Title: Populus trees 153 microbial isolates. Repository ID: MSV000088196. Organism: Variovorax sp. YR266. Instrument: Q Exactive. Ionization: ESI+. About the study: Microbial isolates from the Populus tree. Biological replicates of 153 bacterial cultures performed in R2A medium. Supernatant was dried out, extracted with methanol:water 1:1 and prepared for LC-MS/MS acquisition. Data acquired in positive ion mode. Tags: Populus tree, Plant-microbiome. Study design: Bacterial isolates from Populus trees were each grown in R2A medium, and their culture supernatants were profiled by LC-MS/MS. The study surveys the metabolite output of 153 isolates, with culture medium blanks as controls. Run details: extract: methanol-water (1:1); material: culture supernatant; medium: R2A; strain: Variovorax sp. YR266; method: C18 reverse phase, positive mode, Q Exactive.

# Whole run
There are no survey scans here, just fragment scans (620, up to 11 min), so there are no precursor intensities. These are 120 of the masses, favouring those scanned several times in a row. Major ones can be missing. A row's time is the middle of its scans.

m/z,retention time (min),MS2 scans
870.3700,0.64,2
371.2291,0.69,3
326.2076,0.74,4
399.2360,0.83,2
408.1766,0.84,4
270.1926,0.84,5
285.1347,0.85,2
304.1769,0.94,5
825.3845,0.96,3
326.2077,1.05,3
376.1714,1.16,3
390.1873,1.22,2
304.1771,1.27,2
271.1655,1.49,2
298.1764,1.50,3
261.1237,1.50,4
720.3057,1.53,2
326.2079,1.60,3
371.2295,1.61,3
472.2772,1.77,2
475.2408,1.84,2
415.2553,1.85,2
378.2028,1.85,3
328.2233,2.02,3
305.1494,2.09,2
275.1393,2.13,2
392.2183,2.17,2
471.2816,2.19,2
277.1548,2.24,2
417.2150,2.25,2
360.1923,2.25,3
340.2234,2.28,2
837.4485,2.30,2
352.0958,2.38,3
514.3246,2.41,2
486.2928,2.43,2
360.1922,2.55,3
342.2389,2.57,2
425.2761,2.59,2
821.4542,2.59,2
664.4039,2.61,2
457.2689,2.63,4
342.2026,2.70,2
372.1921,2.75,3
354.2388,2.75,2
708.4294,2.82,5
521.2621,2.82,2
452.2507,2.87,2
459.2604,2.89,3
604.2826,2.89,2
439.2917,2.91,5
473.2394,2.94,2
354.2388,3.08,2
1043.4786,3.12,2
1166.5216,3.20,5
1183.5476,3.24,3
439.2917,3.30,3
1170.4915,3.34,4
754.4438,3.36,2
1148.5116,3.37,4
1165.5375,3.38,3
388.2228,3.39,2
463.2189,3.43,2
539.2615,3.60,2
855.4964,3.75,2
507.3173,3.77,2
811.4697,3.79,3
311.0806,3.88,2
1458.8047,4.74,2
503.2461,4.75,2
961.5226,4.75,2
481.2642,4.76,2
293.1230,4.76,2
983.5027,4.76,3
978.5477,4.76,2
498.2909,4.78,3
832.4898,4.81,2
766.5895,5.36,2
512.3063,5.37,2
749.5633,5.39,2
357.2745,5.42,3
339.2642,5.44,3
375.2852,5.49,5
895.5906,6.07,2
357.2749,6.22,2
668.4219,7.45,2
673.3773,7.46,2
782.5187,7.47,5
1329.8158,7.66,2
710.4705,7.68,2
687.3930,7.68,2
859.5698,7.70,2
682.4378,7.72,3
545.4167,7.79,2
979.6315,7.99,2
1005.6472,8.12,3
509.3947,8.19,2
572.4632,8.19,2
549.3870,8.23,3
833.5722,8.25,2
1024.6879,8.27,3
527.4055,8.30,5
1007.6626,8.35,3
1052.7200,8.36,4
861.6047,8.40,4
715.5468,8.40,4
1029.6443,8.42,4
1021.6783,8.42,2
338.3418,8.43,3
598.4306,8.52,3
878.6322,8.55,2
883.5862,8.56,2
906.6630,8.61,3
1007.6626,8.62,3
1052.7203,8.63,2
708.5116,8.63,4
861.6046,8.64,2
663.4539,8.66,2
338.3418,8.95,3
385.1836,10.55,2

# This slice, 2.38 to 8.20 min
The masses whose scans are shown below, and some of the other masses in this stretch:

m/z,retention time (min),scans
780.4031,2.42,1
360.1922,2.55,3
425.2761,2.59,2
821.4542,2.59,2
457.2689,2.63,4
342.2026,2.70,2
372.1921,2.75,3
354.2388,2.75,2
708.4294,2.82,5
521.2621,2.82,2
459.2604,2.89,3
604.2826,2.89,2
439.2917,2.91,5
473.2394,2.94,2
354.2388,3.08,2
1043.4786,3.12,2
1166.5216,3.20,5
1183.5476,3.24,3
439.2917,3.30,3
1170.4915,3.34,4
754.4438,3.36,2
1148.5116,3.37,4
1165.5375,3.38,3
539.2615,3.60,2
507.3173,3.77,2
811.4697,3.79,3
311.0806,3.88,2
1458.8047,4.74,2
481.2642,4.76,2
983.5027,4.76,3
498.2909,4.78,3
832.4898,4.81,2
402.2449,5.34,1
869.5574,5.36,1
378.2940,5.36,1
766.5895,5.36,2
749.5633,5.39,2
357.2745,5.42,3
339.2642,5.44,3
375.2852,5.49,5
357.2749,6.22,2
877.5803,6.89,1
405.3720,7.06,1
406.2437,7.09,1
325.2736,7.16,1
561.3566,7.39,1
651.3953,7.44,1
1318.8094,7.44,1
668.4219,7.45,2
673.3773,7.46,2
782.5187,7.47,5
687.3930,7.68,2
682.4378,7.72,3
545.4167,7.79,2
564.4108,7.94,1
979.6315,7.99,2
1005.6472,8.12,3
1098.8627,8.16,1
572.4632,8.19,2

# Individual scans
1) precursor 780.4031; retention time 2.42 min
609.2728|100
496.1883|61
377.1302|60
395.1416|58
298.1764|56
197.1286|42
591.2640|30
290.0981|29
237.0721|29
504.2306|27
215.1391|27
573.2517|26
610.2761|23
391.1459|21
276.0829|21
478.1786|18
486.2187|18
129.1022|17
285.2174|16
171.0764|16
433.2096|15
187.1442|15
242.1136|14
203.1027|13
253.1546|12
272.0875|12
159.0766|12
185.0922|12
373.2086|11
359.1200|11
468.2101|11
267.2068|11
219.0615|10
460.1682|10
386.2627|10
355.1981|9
Low-mass fragments fit 171.0764 C7H11N2O3+, 159.0766 C6H11N2O3+, 129.1022 C6H13N2O+.

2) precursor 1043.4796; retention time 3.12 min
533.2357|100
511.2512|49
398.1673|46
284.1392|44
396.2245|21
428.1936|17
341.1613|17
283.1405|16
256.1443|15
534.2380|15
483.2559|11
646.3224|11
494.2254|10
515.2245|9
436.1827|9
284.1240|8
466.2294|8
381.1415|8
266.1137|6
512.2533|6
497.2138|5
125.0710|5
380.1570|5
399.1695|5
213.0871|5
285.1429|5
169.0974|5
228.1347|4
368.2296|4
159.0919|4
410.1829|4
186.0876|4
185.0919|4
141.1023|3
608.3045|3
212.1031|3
C50H71N6O18+; most likely C25H35N3O9 as [2M+H]+. No structure assigned. This ion alone may not settle the call. (p = 0.74).
Peak formulas, by exact mass:
125.0710 C6H9N2O+
159.0919 C10H11N2+
169.0974 C8H13N2O2+
186.0876 C7H12N3O3+
213.0871 C9H13N2O4+
228.1347 C10H18N3O3+
256.1443 C15H18N3O+
266.1137 C12H16N3O4+
283.1405 C12H19N4O4+
284.1240 C12H18N3O5+
284.1392 C16H18N3O2+
341.1613 C18H21N4O3+
381.1415 C16H21N4O7+

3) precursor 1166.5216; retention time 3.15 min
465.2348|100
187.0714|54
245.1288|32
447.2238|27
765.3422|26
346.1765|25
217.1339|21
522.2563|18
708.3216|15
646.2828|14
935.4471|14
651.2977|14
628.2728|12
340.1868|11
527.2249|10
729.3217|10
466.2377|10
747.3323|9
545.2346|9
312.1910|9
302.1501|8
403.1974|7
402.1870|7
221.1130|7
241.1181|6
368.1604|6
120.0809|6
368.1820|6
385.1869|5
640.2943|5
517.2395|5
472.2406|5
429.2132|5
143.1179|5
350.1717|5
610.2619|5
Low-mass fragments fit 143.1179 C7H15N2O+, 120.0809 C8H10N+.

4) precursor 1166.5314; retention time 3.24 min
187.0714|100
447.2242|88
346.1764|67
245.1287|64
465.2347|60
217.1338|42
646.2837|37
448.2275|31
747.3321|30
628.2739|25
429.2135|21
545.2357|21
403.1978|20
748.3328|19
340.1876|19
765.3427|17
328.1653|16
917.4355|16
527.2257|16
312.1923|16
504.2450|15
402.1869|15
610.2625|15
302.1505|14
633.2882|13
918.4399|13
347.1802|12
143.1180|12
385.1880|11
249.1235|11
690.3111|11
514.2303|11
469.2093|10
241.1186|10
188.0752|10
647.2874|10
Low-mass fragments fit 143.1180 C7H15N2O+.

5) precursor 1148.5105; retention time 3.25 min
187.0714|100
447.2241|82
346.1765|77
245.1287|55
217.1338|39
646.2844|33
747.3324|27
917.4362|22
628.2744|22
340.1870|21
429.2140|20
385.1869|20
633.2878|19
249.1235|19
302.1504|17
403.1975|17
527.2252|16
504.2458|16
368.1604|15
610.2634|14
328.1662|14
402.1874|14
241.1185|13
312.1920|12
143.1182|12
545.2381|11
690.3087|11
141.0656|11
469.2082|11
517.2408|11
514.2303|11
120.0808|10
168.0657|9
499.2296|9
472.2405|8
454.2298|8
Low-mass fragments fit 168.0657 C8H10NO3+, 143.1182 C7H15N2O+, 141.0656 C6H9N2O2+, 120.0808 C8H10N+.

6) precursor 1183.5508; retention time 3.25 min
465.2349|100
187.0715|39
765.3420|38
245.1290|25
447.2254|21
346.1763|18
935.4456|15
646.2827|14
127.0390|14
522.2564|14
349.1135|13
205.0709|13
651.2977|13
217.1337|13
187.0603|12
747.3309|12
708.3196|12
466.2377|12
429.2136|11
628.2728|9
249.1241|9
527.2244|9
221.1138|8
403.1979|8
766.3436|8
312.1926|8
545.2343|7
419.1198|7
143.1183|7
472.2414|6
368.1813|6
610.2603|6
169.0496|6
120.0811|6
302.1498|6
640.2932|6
Low-mass fragments fit 143.1183 C7H15N2O+, 127.0390 C6H7O3+, 120.0811 C8H10N+.

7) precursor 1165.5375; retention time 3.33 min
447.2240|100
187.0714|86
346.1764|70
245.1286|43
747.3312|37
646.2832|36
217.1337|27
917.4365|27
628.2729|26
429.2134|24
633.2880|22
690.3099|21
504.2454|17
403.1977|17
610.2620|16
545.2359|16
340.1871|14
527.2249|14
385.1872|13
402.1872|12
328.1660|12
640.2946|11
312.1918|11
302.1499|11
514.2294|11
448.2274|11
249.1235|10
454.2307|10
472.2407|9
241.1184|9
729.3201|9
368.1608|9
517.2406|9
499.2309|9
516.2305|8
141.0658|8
Low-mass fragments fit 141.0658 C6H9N2O2+.

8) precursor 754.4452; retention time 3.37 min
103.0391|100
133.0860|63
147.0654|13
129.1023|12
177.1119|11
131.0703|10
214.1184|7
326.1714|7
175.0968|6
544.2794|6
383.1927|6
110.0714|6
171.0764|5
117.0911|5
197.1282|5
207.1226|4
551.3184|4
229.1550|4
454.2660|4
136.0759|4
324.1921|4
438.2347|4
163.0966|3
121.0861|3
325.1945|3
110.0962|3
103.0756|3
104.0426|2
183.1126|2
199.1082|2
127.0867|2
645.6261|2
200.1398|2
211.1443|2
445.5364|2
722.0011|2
C32H68NO18+; most likely C32H64O18 as [M+NH4]+. No structure assigned. (p = 0.83).
Peak formulas, by exact mass:
103.0391 C4H7O3+
117.0911 C6H13O2+
131.0703 C6H11O3+
133.0860 C6H13O3+
147.0654 C6H11O4+
175.0968 C8H15O4+
177.1119 C8H17O4+
207.1226 C9H19O5+
383.1927 C16H31O10+

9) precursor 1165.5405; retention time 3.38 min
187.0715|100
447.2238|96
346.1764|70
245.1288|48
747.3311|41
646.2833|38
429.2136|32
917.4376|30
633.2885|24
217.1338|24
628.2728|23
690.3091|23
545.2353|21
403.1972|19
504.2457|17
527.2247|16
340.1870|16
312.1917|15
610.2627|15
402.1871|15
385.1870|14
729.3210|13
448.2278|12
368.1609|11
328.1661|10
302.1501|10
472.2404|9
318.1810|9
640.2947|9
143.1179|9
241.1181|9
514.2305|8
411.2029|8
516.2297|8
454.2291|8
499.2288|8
Low-mass fragments fit 143.1179 C7H15N2O+.

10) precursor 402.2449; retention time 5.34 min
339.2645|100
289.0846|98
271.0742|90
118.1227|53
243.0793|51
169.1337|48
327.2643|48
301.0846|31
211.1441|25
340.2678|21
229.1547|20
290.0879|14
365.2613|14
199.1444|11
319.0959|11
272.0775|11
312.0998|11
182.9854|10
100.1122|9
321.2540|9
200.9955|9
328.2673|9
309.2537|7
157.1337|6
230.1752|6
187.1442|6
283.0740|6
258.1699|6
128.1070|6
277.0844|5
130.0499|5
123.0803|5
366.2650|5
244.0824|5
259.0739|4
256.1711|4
Low-mass fragments fit 169.1337 C9H17N2O+, 157.1337 C8H17N2O+, 130.0499 C5H8NO3+, 128.1070 C7H14NO+, 123.0803 C8H11O+, 118.1227 C6H16NO+, 100.1122 C6H14N+.

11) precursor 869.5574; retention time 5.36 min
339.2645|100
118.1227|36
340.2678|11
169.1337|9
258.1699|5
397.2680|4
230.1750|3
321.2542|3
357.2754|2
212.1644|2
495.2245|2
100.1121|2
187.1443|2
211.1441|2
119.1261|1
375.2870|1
Low-mass fragments fit 169.1337 C9H17N2O+, 118.1227 C6H16NO+.

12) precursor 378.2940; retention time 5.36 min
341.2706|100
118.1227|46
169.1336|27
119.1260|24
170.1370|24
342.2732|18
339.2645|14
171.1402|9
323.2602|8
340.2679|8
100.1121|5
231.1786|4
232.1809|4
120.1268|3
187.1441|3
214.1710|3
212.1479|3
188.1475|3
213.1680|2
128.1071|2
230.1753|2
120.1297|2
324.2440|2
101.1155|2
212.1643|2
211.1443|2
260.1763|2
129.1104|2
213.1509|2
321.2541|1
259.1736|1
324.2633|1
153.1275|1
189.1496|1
Low-mass fragments fit 169.1336 C9H17N2O+, 118.1227 C6H16NO+.

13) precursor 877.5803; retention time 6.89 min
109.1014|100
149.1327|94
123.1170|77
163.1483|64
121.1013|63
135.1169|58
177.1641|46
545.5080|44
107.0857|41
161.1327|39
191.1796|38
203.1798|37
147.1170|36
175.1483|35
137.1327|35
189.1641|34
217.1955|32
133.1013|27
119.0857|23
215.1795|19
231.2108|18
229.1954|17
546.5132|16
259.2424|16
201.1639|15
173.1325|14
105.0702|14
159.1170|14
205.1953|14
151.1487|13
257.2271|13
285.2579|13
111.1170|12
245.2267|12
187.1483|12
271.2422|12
Low-mass fragments fit 173.1325 C13H17+, 163.1483 C12H19+, 161.1327 C12H17+, 159.1170 C12H15+, 151.1487 C11H19+, 149.1327 C11H17+, 147.1170 C11H15+, 137.1327 C10H17+, 135.1169 C10H15+, 133.1013 C10H13+, 123.1170 C9H15+, 121.1013 C9H13+, 119.0857 C9H11+, 111.1170 C8H15+, 109.1014 C8H13+, 107.0857 C8H11+, 105.0702 C8H9+.

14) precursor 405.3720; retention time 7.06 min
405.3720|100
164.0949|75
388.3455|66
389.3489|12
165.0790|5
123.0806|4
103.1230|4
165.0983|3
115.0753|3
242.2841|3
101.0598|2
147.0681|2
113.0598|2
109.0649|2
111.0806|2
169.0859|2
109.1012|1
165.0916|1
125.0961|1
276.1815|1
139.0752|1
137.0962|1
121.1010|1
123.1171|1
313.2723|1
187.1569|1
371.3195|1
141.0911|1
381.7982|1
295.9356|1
Mass differences fit NH3 to 388.3455. Low-mass fragments fit 123.0806 C8H11O+, 103.1230 C5H15N2+.

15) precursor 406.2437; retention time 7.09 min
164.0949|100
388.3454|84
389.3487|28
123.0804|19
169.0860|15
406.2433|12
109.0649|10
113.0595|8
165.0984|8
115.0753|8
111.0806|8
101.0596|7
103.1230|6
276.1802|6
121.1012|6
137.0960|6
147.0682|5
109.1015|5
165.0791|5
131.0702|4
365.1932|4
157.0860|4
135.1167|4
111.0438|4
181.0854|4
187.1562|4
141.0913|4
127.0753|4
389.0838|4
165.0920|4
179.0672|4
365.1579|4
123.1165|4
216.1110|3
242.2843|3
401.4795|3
Best ion formula, uncertain: C19H36NO8+. This scan alone may not settle the call. Some main peaks are unassigned, so the spectrum may be mixed.

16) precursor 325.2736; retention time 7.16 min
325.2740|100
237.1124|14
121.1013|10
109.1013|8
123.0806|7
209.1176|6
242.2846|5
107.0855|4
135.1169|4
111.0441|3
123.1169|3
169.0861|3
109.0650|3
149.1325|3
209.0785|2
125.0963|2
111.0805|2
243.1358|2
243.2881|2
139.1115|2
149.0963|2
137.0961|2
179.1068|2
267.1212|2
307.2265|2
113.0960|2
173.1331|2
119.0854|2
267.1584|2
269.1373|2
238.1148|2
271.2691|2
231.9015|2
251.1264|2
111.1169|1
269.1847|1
Best ion formula, uncertain: C20H37O3+. (p = 0.69).
Peak formulas, by exact mass:
107.0855 C8H11+
109.0650 C7H9O+
109.1013 C8H13+
111.0441 C6H7O2+
111.0805 C7H11O+
111.1169 C8H15+
113.0960 C7H13O+
119.0854 C9H11+
121.1013 C9H13+
123.0806 C8H11O+
123.1169 C9H15+
125.0963 C8H13O+
135.1169 C10H15+ (C10H22O3 lost)
137.0961 C9H13O+ (C11H24O2 lost)
139.1115 C9H15O+ (C11H22O2 lost)
149.0963 C10H13O+
149.1325 C11H17+ (C9H20O3 lost)
169.0861 C9H13O3+ (C11H24 lost)
173.1331 C13H17+
325.2740 precursor

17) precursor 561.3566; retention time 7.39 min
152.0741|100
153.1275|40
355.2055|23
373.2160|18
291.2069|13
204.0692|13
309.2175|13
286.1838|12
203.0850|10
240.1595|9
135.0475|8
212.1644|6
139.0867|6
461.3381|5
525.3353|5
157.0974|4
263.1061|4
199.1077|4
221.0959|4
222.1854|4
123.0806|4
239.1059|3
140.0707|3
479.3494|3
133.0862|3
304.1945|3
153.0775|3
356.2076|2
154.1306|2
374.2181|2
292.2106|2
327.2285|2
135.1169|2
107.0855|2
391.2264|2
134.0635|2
C28H53N2O7S+; most likely C28H52N2O7S as [M+H]+. No structure assigned. (p = 0.77). Likely class: Carboxylic acids and derivatives.
Peak formulas, by exact mass:
135.0475 C5H11O2S+
139.0867 C7H11N2O+
152.0741 C5H14NO2S+
153.1275 C10H17O+
157.0974 C7H13N2O2+
199.1077 C9H15N2O3+
204.0692 C8H14NO3S+
212.1644 C12H22NO2+
240.1595 C13H22NO3+
286.1838 C15H28NO2S+
291.2069 C17H27N2O2+
309.2175 C17H29N2O3+
355.2055 C18H31N2O3S+
373.2160 C18H33N2O4S+ (C10H20O3 lost)
461.3381 C27H45N2O4+
525.3353 C28H49N2O5S+ (2 H2O lost)

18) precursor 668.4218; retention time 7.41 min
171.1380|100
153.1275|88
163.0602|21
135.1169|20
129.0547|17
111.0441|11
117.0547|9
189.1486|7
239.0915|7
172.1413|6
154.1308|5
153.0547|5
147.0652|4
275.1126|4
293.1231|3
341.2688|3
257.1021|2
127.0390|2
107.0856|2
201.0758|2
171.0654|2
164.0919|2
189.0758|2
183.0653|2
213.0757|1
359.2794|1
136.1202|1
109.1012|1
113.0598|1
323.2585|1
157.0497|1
[M+NH4]+ of C32H58O13; a weak lead is Rha-Rha-C10-C10, CCCCCCCC(CC(=O)O)OC(=O)CC(CCCCCCC)OC1OC(C)C(O)C(O)C1OC1OC(C)C(O)C(O)C1O or something close to it. (p = 0.52).
Peak formulas, by exact mass:
111.0441 C6H7O2+
117.0547 C5H9O3+
129.0547 C6H9O3+
135.1169 C10H15+
147.0652 C6H11O4+
153.0547 C8H9O3+
153.1275 C10H17O+
163.0602 C6H11O5+
171.1380 C10H19O2+
189.1486 C10H21O3+
239.0915 C12H15O5+
275.1126 C12H19O7+
Possible structures for C32H58O13 [M+NH4]+ (probability):
Rha-Rha-C10-C10, CCCCCCCC(CC(=O)O)OC(=O)CC(CCCCCCC)OC1OC(C)C(O)C(O)C1OC1OC(C)C(O)C(O)C1O (35%)
CCCCCCCC(CC(=O)O)OC(=O)CC(CCCCCCC)OC1OC(C)C(O)C(OC2OC(C)C(O)C(O)C2O)C1O (9%)
not listed (56%)

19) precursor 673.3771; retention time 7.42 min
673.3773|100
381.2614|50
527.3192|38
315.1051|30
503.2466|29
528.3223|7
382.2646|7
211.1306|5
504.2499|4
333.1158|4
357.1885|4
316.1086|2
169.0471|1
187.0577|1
Elutes with scan 18, and the two masses fit one molecule, C32H58O13, as [M+NH4]+ there and [M+Na]+ here. [M+Na]+ of C32H58O13; a weak lead is Rha-Rha-C10-C10, CCCCCCCC(CC(=O)O)OC(=O)CC(CCCCCCC)OC1OC(C)C(O)C(O)C1OC1OC(C)C(O)C(O)C1O or something close to it. (p = 0.67). Likely class: Fatty Acyls.
Peak formulas, by exact mass:
211.1306 C10H20NaO3+
315.1051 C12H20NaO8+
333.1158 C12H22NaO9+
357.1885 C16H30NaO7+
381.2614 C20H38NaO5+
503.2466 C22H40NaO11+ (C10H18O2 lost)
527.3192 C26H48NaO9+ (C6H10O4 lost)
673.3773 precursor

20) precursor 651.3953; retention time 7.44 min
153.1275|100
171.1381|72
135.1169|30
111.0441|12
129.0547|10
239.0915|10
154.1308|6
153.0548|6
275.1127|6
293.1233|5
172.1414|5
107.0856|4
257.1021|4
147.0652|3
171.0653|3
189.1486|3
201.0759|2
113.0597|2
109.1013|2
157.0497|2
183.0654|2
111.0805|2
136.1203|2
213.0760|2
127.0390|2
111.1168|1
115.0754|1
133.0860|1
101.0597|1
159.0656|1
Appears at about the same time as scan 18, and together they fit one molecule, C32H58O13, as [M+NH4]+ there and [M+H]+ here. [M+H]+ of C32H58O13; a weak lead is Rha-Rha-C10-C10, CCCCCCCC(CC(=O)O)OC(=O)CC(CCCCCCC)OC1OC(C)C(O)C(O)C1OC1OC(C)C(O)C(O)C1O or something close to it. (p = 0.62). Likely class: Fatty Acyls.
Peak formulas, by exact mass:
107.0856 C8H11+
111.0441 C6H7O2+
129.0547 C6H9O3+
135.1169 C10H15+
153.0548 C8H9O3+
153.1275 C10H17O+
171.1381 C10H19O2+
239.0915 C12H15O5+
275.1127 C12H19O7+
293.1233 C12H21O8+

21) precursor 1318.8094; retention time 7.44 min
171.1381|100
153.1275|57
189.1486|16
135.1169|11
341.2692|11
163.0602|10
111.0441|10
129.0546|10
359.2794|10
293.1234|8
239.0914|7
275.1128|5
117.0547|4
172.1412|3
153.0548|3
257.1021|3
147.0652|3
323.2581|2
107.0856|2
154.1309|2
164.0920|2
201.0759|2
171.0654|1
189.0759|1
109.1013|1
Elutes with scan 18, and the two masses fit one molecule, C32H58O13, as [M+NH4]+ there and [2M+NH4]+ here. The ion is then C64H120NO26+.
Peak formulas, by exact mass:
111.0441 C6H7O2+
129.0546 C6H9O3+
135.1169 C10H15+
153.1275 C10H17O+
163.0602 C6H11O5+
171.1381 C10H19O2+
189.1486 C10H21O3+
239.0914 C12H15O5+
275.1128 C12H19O7+
293.1234 C12H21O8+
341.2692 C20H37O4+
359.2794 C20H39O5+

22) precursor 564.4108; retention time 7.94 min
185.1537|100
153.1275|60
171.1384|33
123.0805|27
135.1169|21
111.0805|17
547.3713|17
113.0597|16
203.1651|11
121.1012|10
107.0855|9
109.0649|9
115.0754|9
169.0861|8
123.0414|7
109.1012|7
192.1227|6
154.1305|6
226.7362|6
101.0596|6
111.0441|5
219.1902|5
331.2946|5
C29H58NO9+; most likely C29H54O9 as [M+NH4]+. No structure assigned. (p = 0.72).
Peak formulas, by exact mass:
101.0596 C5H9O2+
107.0855 C8H11+
109.0649 C7H9O+
109.1012 C8H13+
111.0441 C6H7O2+
111.0805 C7H11O+
113.0597 C6H9O2+
115.0754 C6H11O2+
121.1012 C9H13+
123.0805 C8H11O+
135.1169 C10H15+
153.1275 C10H17O+
169.0861 C9H13O3+
171.1384 C10H19O2+
185.1537 C11H21O2+
192.1227 C8H18NO4+
203.1651 C11H23O3+

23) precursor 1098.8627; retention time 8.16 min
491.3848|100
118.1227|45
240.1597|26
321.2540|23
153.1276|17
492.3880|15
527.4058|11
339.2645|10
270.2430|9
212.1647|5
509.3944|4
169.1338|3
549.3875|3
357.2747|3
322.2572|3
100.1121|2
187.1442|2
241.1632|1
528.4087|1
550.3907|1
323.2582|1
Low-mass fragments fit 153.1276 C10H17O+, 118.1227 C6H16NO+.

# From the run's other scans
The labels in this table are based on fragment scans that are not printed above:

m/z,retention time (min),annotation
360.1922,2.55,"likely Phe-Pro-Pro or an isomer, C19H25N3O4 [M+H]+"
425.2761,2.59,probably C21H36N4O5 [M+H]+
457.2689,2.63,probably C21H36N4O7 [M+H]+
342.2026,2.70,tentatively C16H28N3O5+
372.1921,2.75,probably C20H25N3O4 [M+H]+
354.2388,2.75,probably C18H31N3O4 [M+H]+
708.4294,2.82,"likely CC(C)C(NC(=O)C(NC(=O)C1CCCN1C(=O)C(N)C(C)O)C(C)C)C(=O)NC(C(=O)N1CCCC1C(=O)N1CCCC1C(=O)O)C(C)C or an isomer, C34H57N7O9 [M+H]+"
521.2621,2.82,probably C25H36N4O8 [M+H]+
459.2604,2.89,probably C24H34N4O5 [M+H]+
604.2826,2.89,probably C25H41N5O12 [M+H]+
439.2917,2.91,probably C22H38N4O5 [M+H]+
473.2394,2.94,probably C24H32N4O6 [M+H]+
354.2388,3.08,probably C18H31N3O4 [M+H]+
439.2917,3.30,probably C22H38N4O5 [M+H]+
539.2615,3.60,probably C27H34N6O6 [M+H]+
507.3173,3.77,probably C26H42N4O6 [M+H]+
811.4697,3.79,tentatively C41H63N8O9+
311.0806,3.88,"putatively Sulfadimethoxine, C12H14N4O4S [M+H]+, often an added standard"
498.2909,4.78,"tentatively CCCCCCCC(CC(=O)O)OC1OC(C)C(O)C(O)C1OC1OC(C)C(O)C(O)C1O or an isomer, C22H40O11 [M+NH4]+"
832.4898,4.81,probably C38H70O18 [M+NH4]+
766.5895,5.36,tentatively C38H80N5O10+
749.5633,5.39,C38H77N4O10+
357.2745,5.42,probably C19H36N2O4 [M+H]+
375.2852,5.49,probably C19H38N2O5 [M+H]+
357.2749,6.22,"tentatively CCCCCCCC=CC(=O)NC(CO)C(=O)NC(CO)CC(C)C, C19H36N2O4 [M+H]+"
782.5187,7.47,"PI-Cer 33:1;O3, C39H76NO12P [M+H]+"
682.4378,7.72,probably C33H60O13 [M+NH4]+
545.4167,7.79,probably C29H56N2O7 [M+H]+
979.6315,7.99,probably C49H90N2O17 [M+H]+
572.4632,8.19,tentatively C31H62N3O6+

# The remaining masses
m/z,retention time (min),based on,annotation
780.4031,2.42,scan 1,unlabelled
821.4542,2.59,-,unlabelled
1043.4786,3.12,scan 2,probably C25H35N3O9 [2M+H]+
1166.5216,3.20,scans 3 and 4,unlabelled
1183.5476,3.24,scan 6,unlabelled
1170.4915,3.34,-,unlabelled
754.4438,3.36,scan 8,probably C32H64O18 [M+NH4]+
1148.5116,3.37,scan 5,unlabelled
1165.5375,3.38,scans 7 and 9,unlabelled
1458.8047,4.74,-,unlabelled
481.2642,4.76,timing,probably [M+H]+ of the molecule that gives 498.2909 (C22H40O11)
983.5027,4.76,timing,probably [2M+Na]+ of the molecule that gives 498.2909 (C22H40O11)
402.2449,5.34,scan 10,unlabelled
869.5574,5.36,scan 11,unlabelled
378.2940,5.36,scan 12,unlabelled
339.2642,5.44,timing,probably [M+H-2H2O]+ of the molecule that gives 375.2852 (C19H38N2O5)
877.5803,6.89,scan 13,unlabelled
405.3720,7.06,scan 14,unlabelled
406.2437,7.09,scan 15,tentatively C19H36NO8+ (the spectrum may be mixed)
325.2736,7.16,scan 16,tentatively C20H37O3+
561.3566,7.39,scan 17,probably C28H52N2O7S [M+H]+
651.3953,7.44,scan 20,"tentatively Rha-Rha-C10-C10 or an isomer, C32H58O13 [M+H]+"
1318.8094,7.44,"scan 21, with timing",probably [2M+NH4]+ of the molecule that gives 651.3953 (tentatively Rha-Rha-C10-C10 or an isomer)
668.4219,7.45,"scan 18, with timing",probably [M+NH4]+ of the molecule that gives 651.3953 (tentatively Rha-Rha-C10-C10 or an isomer)
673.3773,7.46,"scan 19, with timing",probably [M+Na]+ of the molecule that gives 651.3953 (tentatively Rha-Rha-C10-C10 or an isomer)
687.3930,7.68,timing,probably [M+Na]+ of the molecule that gives 682.4378 (C33H60O13)
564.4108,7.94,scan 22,probably C29H54O9 [M+NH4]+
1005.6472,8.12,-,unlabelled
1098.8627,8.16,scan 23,unlabelled

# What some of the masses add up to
- At 4.78 min, 3 masses probably come from one molecule, tentatively CCCCCCCC(CC(=O)O)OC1OC(C)C(O)C(O)C1OC1OC(C)C(O)C(O)C1O or an isomer (C22H40O11): 498.2909 [M+NH4]+, 481.2642 [M+H]+ and 983.5027 [2M+Na]+.
- At 5.49 min, 2 masses probably come from one molecule, C19H38N2O5: 375.2852 [M+H]+ and 339.2642 [M+H-2H2O]+.
- At 7.44 min, 4 masses probably come from one molecule, tentatively Rha-Rha-C10-C10 or an isomer (C32H58O13): 651.3953 [M+H]+, 673.3773 [M+Na]+, 668.4219 [M+NH4]+ and 1318.8094 [2M+NH4]+.
- At 7.72 min, 2 masses probably come from one molecule, C33H60O13: 682.4378 [M+NH4]+ and 687.3930 [M+Na]+.